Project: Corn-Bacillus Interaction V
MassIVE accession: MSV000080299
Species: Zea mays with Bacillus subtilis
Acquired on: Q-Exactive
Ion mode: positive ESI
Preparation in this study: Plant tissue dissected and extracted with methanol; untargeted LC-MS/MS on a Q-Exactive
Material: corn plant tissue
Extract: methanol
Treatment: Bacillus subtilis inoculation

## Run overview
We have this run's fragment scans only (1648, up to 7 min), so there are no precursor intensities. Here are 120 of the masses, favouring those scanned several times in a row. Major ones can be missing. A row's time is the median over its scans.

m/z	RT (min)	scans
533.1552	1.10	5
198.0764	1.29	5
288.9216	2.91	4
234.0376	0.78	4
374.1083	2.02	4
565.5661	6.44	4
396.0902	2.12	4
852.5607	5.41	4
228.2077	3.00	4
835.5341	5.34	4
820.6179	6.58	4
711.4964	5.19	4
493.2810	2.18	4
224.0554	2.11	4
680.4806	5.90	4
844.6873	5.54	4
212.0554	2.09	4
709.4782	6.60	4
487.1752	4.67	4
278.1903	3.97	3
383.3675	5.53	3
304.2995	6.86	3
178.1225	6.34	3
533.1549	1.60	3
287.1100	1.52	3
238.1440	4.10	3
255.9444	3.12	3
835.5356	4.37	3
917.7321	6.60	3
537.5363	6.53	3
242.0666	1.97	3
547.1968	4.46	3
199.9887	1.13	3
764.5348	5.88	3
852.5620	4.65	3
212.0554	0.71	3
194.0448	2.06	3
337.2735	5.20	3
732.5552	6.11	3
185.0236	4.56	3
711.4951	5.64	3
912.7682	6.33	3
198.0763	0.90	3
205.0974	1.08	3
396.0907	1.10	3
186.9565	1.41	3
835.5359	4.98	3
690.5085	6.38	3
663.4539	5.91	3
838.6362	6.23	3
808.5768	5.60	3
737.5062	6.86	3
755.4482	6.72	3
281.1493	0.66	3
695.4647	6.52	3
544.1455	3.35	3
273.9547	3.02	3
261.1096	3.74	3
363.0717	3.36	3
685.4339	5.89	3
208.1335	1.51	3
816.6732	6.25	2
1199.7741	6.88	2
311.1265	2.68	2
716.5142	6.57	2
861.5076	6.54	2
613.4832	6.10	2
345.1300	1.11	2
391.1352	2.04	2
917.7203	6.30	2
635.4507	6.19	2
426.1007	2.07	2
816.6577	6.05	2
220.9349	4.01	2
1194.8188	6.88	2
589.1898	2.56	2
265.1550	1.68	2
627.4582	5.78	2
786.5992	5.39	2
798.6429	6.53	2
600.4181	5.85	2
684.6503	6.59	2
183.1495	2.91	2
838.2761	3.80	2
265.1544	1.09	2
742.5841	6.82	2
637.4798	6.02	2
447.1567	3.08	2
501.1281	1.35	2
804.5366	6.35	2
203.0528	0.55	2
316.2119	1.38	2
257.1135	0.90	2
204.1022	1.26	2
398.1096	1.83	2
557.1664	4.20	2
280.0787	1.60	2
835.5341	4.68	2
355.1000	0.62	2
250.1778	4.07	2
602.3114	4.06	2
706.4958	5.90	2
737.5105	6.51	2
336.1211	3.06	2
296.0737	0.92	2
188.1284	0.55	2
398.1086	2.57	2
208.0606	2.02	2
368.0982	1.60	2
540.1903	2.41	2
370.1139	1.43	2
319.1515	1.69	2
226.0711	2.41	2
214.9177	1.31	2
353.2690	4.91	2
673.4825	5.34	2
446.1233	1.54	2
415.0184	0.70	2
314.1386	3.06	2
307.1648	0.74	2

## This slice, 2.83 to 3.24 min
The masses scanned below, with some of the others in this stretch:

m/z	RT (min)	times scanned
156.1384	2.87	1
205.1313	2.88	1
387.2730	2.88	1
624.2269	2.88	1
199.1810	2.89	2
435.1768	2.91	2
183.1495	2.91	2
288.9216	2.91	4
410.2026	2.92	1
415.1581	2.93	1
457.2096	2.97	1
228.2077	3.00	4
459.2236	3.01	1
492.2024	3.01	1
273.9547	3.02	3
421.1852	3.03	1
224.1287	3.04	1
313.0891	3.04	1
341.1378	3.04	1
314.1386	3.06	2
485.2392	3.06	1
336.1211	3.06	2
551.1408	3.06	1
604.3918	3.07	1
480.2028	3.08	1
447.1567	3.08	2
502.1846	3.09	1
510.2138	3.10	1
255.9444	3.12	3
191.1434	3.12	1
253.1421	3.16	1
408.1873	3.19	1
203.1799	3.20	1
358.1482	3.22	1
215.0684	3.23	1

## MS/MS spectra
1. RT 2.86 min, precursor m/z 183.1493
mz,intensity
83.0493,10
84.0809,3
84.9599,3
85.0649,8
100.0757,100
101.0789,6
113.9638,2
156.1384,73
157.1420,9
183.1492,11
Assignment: Ion C10H19N2O+, likely [M+H]+ of C10H18N2O; structure open.
Peak formulas, by exact mass:
  183.1492: C10H19N2O+ precursor
  156.1384: C9H18NO+
  100.0757: C5H10NO+
  85.0649: C5H9O+
  83.0493: C5H7O+

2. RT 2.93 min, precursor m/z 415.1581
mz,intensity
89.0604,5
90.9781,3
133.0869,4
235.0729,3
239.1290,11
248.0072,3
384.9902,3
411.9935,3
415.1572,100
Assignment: Ion C17H28NaO10+, likely [M+Na]+ of C17H28O10; structure open. This ion alone may not settle the call.
Peak formulas, by exact mass:
  415.1572: C17H28NaO10+ precursor
  239.1290: C13H19O4+
  133.0869: C6H13O3+
  89.0604: C4H9O2+

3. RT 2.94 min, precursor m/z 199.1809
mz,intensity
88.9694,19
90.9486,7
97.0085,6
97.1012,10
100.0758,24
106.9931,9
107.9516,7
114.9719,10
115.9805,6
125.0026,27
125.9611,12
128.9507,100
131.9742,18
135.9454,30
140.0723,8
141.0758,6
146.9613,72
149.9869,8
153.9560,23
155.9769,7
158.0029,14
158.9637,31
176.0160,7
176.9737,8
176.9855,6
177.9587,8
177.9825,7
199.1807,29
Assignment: Ion formula probably C11H23N2O+. The call may need more than this one scan. Some main peaks are unassigned, so the spectrum may be mixed.

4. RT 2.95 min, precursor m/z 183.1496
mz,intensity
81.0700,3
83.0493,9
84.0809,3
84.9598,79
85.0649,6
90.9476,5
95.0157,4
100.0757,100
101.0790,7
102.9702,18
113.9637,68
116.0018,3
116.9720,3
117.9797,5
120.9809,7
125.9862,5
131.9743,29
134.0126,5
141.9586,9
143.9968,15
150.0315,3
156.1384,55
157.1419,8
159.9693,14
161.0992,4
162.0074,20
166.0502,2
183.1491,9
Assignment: The ion is C10H19N2O+. This scan alone may not settle the call. Some main peaks are unassigned, so the spectrum may be mixed.

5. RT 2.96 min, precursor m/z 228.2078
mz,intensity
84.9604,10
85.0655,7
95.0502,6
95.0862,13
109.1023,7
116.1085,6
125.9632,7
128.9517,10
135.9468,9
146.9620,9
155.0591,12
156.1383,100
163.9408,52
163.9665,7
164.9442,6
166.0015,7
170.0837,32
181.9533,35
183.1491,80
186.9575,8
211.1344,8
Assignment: Ion formula probably C12H26N3O+. This scan alone may not settle the call.
Peak formulas, by exact mass:
  183.1491: C10H19N2O+
  156.1383: C9H18NO+
  95.0862: C7H11+
  85.0655: C5H9O+

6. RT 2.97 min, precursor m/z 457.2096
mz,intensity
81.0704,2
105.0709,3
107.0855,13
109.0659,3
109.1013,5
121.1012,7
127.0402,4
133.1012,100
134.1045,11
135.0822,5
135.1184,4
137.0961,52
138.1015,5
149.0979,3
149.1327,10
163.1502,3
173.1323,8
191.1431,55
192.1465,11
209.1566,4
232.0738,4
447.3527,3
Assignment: Ion C22H33O10+, likely [M+H]+ of C22H32O10; structure open. Likely class: Fatty Acyls.
Candidates for C22H32O10 [M+H]+, with the chance of each:
  21% CC1=CC(=O)CC(C)(C)C1C=CC(C)OC1OC(COC(=O)CC(=O)O)C(O)C(O)C1O (in silico)
  79% not listed
Peak formulas, by exact mass:
  191.1431: C13H19O+
  173.1323: C13H17+
  149.1327: C11H17+
  137.0961: C9H13O+
  133.1012: C10H13+
  121.1012: C9H13+
  109.1013: C8H13+
  107.0855: C8H11+

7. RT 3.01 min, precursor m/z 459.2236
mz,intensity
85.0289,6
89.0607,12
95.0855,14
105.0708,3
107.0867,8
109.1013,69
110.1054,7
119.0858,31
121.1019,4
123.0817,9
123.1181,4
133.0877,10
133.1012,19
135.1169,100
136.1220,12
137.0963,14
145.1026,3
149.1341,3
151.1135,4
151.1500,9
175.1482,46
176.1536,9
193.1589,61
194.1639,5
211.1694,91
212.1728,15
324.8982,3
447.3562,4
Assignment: [M+H]+ of C22H34O10; a weak lead is CC1=CC(=O)CC(C)(C)C1CCC(C)OC1OC(COC(=O)CC(=O)O)C(O)C(O)C1O or something close to it.
Peak formulas, by exact mass:
  211.1694: C13H23O2+
  193.1589: C13H21O+
  175.1482: C13H19+
  137.0963: C9H13O+
  135.1169: C10H15+
  133.1012: C10H13+
  121.1019: C9H13+
  119.0858: C9H11+
  109.1013: C8H13+
  95.0855: C7H11+
  89.0607: C4H9O2+
  85.0289: C4H5O2+

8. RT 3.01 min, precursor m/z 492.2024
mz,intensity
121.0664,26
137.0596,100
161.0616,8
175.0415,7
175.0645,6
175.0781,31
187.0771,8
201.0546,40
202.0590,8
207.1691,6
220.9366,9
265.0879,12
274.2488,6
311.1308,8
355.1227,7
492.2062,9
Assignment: Ion formula probably C28H30NO7+. This ion alone may not settle the call.
Peak formulas, by exact mass:
  492.2062: C28H30NO7+ precursor
  265.0879: C20H11N+•
  201.0546: C12H9O3+
  137.0596: C8H9O2+

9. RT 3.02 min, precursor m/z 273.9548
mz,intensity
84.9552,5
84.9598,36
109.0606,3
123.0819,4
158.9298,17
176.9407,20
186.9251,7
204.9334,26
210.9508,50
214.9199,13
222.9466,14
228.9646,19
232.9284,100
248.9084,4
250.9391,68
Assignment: Reads as inorganic or metal-containing ion.

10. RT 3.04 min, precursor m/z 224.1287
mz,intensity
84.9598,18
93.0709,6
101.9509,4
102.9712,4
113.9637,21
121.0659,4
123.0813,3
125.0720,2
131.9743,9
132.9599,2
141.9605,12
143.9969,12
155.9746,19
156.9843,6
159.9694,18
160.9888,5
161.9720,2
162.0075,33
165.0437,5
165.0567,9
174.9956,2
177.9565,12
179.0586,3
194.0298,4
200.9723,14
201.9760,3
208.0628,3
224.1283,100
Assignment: Ion formula probably C12H18NO3+. The call may need more than this one scan. Some main peaks are unassigned, so the spectrum may be mixed.

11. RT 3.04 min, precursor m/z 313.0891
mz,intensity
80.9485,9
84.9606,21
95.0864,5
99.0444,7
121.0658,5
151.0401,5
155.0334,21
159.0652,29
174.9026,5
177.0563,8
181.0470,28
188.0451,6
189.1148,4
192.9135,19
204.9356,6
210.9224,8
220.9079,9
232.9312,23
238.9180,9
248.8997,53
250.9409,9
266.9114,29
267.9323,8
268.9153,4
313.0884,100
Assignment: Ion formula probably C12H18NaO8+.

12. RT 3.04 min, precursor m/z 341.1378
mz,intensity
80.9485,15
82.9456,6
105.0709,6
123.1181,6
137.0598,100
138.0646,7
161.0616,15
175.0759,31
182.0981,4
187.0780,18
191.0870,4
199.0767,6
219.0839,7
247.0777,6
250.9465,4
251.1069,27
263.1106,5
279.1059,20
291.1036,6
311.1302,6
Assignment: [M+H-H2O]+ of C20H22O6; a weak lead is pinoresinol, COc1cc(C2OCC3C(c4ccc(O)c(OC)c4)OCC23)ccc1O or something close to it. This scan alone may not settle the call.
Candidates for C20H22O6 [M+H-H2O]+, with the chance of each:
  33% pinoresinol, COc1cc(C2OCC3C(c4ccc(O)c(OC)c4)OCC23)ccc1O
  8% Dehydrodiconiferyl alcohol, COc1cc(C2Oc3c(OC)cc(C=CCO)cc3C2CO)ccc1O
  59% not listed
Peak formulas, by exact mass:
  251.1069: C17H15O2+
  175.0759: C11H11O2+
  137.0598: C8H9O2+
  105.0709: C8H9+

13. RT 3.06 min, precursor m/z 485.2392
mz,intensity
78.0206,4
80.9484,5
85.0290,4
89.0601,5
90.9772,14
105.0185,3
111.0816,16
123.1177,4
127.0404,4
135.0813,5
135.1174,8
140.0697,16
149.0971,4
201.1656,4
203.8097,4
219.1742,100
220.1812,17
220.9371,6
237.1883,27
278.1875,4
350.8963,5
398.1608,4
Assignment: Ion C24H37O10+, likely [M+H]+ of C24H36O10; structure open. This scan alone may not settle the call.
Peak formulas, by exact mass:
  220.1812: C15H24O+•
  219.1742: C15H23O+
  135.1174: C10H15+
  135.0813: C9H11O+
  123.1177: C9H15+
  89.0601: C4H9O2+
  85.0290: C4H5O2+

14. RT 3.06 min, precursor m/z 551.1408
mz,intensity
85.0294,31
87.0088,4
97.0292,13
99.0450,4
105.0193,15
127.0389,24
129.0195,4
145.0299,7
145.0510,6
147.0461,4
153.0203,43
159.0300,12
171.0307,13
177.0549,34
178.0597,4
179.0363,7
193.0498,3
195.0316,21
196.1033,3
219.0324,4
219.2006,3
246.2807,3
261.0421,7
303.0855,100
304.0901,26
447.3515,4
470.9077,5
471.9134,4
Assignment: By mass alone: 145.0510 C7H5N4+, 127.0389 C6H7O3+. No formula scored well. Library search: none.

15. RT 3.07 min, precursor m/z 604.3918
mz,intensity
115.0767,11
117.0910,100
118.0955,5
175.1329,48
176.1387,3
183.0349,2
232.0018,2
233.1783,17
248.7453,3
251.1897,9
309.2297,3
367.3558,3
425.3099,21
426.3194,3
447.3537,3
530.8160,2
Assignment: Ion C27H58NO13+, likely [M+NH4]+ of C27H54O13; structure open.
Candidates for C27H54O13 [M+NH4]+, with the chance of each:
  14% CC(O)COC(C)COC(C)COC(C)COC(C)COC(C)COC(C)COC1OC(CO)C(O)C(O)C1O (in silico)
  4% CC(CO)OCC(C)OCC(C)OCC(C)OCC(C)OCC(C)OCC(C)OC1OC(CO)C(O)C(O)C1O (in silico)
  82% not listed
Peak formulas, by exact mass:
  425.3099: C21H45O8+
  233.1783: C15H23NO+•
  175.1329: C9H19O3+
  117.0910: C6H13O2+

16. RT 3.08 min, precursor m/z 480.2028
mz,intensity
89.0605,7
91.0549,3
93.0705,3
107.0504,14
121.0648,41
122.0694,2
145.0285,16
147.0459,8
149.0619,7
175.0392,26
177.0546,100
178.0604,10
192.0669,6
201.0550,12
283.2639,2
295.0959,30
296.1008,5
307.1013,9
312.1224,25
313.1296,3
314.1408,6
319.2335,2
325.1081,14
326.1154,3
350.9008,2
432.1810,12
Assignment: Ion C27H30NO7+, likely [M+H]+ of C27H29NO7; structure open.
Candidates for C27H29NO7 [M+H]+, with the chance of each:
  16% COc1cc(C=CC(=O)NCCc2ccc(O)cc2)ccc1OC(CO)C(O)c1ccc(O)cc1 (in silico)
  84% not listed
Peak formulas, by exact mass:
  432.1810: C26H26NO5+
  325.1081: C19H17O5+
  312.1224: C18H18NO4+
  295.0959: C18H15O4+
  201.0550: C12H9O3+
  177.0546: C10H9O3+
  175.0392: C10H7O3+
  145.0285: C9H5O2+
  121.0648: C8H9O+

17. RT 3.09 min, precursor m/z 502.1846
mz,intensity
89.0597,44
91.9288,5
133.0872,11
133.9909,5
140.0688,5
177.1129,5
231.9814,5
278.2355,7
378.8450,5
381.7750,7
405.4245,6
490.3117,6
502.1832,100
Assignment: Appears at about the same time as scan 16, and the two masses fit one molecule, C27H29NO7, as [M+H]+ there and [M+Na]+ here. The ion is then C27H29NNaO7+.
Peak formulas, by exact mass:
  502.1832: C27H29NNaO7+ precursor
  140.0688: C5H11NNaO2+

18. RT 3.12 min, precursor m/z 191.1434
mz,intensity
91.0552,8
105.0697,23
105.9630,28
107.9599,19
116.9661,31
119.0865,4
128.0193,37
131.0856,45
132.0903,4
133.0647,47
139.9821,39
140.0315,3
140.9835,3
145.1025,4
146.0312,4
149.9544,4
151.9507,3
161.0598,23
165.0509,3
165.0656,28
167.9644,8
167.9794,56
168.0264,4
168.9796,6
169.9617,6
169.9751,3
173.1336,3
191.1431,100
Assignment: Ion C13H19O+, likely [M+H]+ of C13H18O; structure open. Some main peaks are unassigned, so the spectrum may be mixed.

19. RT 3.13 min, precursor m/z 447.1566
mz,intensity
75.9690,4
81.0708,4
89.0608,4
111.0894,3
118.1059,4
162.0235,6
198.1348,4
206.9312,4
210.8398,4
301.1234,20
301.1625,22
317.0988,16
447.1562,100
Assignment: Ion formula probably C20H28N2NaO6S+. This scan alone may not settle the call.
Peak formulas, by exact mass:
  447.1562: C20H28N2NaO6S+ precursor
  317.0988: C15H18NaO6+
  301.1234: C16H22NaO2S+
  111.0894: C4H12N2Na+
  81.0708: C6H9+

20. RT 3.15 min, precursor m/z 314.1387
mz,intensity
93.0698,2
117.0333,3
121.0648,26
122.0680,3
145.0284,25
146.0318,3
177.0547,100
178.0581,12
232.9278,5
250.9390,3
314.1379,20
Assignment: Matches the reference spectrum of feruloyltyramine. Formula C18H19NO4, ion [M+H]+, structure COc1cc(C=CC(O)=NCCc2ccc(O)cc2)ccc1O. Compound class: Phenols.
Peak formulas, by exact mass:
  314.1379: C18H20NO4+ precursor
  177.0547: C10H9O3+
  145.0284: C9H5O2+
  121.0648: C8H9O+ (piece *CCc1ccc(O)cc1)
  117.0333: C8H5O+
  93.0698: C7H9+

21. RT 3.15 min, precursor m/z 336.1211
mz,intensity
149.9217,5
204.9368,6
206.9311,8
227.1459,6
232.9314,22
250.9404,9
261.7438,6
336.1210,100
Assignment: Appears at about the same time as scan 20, and together they fit one molecule, C18H19NO4, as [M+H]+ there and [M+Na]+ here. That would make the ion C18H19NNaO4+.

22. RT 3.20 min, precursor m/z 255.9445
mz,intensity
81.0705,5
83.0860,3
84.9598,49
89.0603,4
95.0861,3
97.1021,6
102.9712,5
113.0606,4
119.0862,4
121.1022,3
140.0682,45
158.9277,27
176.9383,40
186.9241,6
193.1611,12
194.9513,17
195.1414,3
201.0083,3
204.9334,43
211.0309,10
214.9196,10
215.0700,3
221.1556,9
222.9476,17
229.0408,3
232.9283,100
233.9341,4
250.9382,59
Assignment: Reads as inorganic or metal-containing ion.

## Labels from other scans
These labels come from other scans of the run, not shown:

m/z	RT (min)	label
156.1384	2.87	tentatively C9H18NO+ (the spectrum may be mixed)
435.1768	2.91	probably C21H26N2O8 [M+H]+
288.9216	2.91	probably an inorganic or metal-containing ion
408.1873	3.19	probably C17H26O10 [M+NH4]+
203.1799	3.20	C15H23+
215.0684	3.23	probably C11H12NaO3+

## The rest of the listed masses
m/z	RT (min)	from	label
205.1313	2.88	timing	probably [M+Na]+ of the molecule that gives 183.1495 (C10H18N2O)
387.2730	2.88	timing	probably [2M+Na]+ of the molecule that gives 183.1495 (C10H18N2O)
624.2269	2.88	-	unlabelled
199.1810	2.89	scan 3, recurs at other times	tentatively C11H23N2O+ (the spectrum may be mixed) (perhaps background, or a peak's tail)
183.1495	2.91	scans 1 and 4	probably C10H18N2O [M+H]+
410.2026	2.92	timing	probably [M+NH4]+ of the molecule that gives 415.1581 (C17H28O10)
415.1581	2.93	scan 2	probably C17H28O10 [M+Na]+
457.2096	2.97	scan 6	probably C22H32O10 [M+H]+
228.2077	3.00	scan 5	tentatively C12H26N3O+
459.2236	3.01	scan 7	tentatively CC1=CC(=O)CC(C)(C)C1CCC(C)OC1OC(COC(=O)CC(=O)O)C(O)C(O)C1O or an isomer, C22H34O10 [M+H]+
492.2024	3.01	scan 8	tentatively C28H30NO7+
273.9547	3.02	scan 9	probably an inorganic or metal-containing ion
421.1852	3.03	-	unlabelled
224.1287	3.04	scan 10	tentatively C12H18NO3+ (the spectrum may be mixed)
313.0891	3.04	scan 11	tentatively C12H18NaO8+
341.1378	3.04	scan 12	tentatively pinoresinol or an isomer, C20H22O6 [M+H-H2O]+
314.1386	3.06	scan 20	putatively feruloyltyramine, C18H19NO4 [M+H]+
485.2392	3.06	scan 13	probably C24H36O10 [M+H]+
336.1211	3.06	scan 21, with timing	probably [M+Na]+ of the molecule that gives 314.1386 (putatively feruloyltyramine)
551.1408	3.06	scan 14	unlabelled
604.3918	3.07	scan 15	probably C27H54O13 [M+NH4]+
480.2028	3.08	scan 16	probably C27H29NO7 [M+H]+
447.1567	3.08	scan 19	tentatively C20H28N2NaO6S+
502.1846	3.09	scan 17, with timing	probably [M+Na]+ of the molecule that gives 480.2028 (C27H29NO7)
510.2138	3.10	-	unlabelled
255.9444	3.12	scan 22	probably an inorganic or metal-containing ion
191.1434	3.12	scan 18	probably C13H18O [M+H]+ (the spectrum may be mixed)
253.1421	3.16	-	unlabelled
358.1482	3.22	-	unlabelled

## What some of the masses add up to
- At 2.91 min, 3 masses probably come from one molecule, C10H18N2O: 183.1495 [M+H]+, 205.1313 [M+Na]+ and 387.2730 [2M+Na]+.
- At 2.93 min, 2 masses probably come from one molecule, C17H28O10: 415.1581 [M+Na]+ and 410.2026 [M+NH4]+.
- At 3.06 min, 2 masses probably come from one molecule, putatively feruloyltyramine (C18H19NO4): 314.1386 [M+H]+ and 336.1211 [M+Na]+.
- At 3.08 min, 2 masses probably come from one molecule, C27H29NO7: 480.2028 [M+H]+ and 502.1846 [M+Na]+.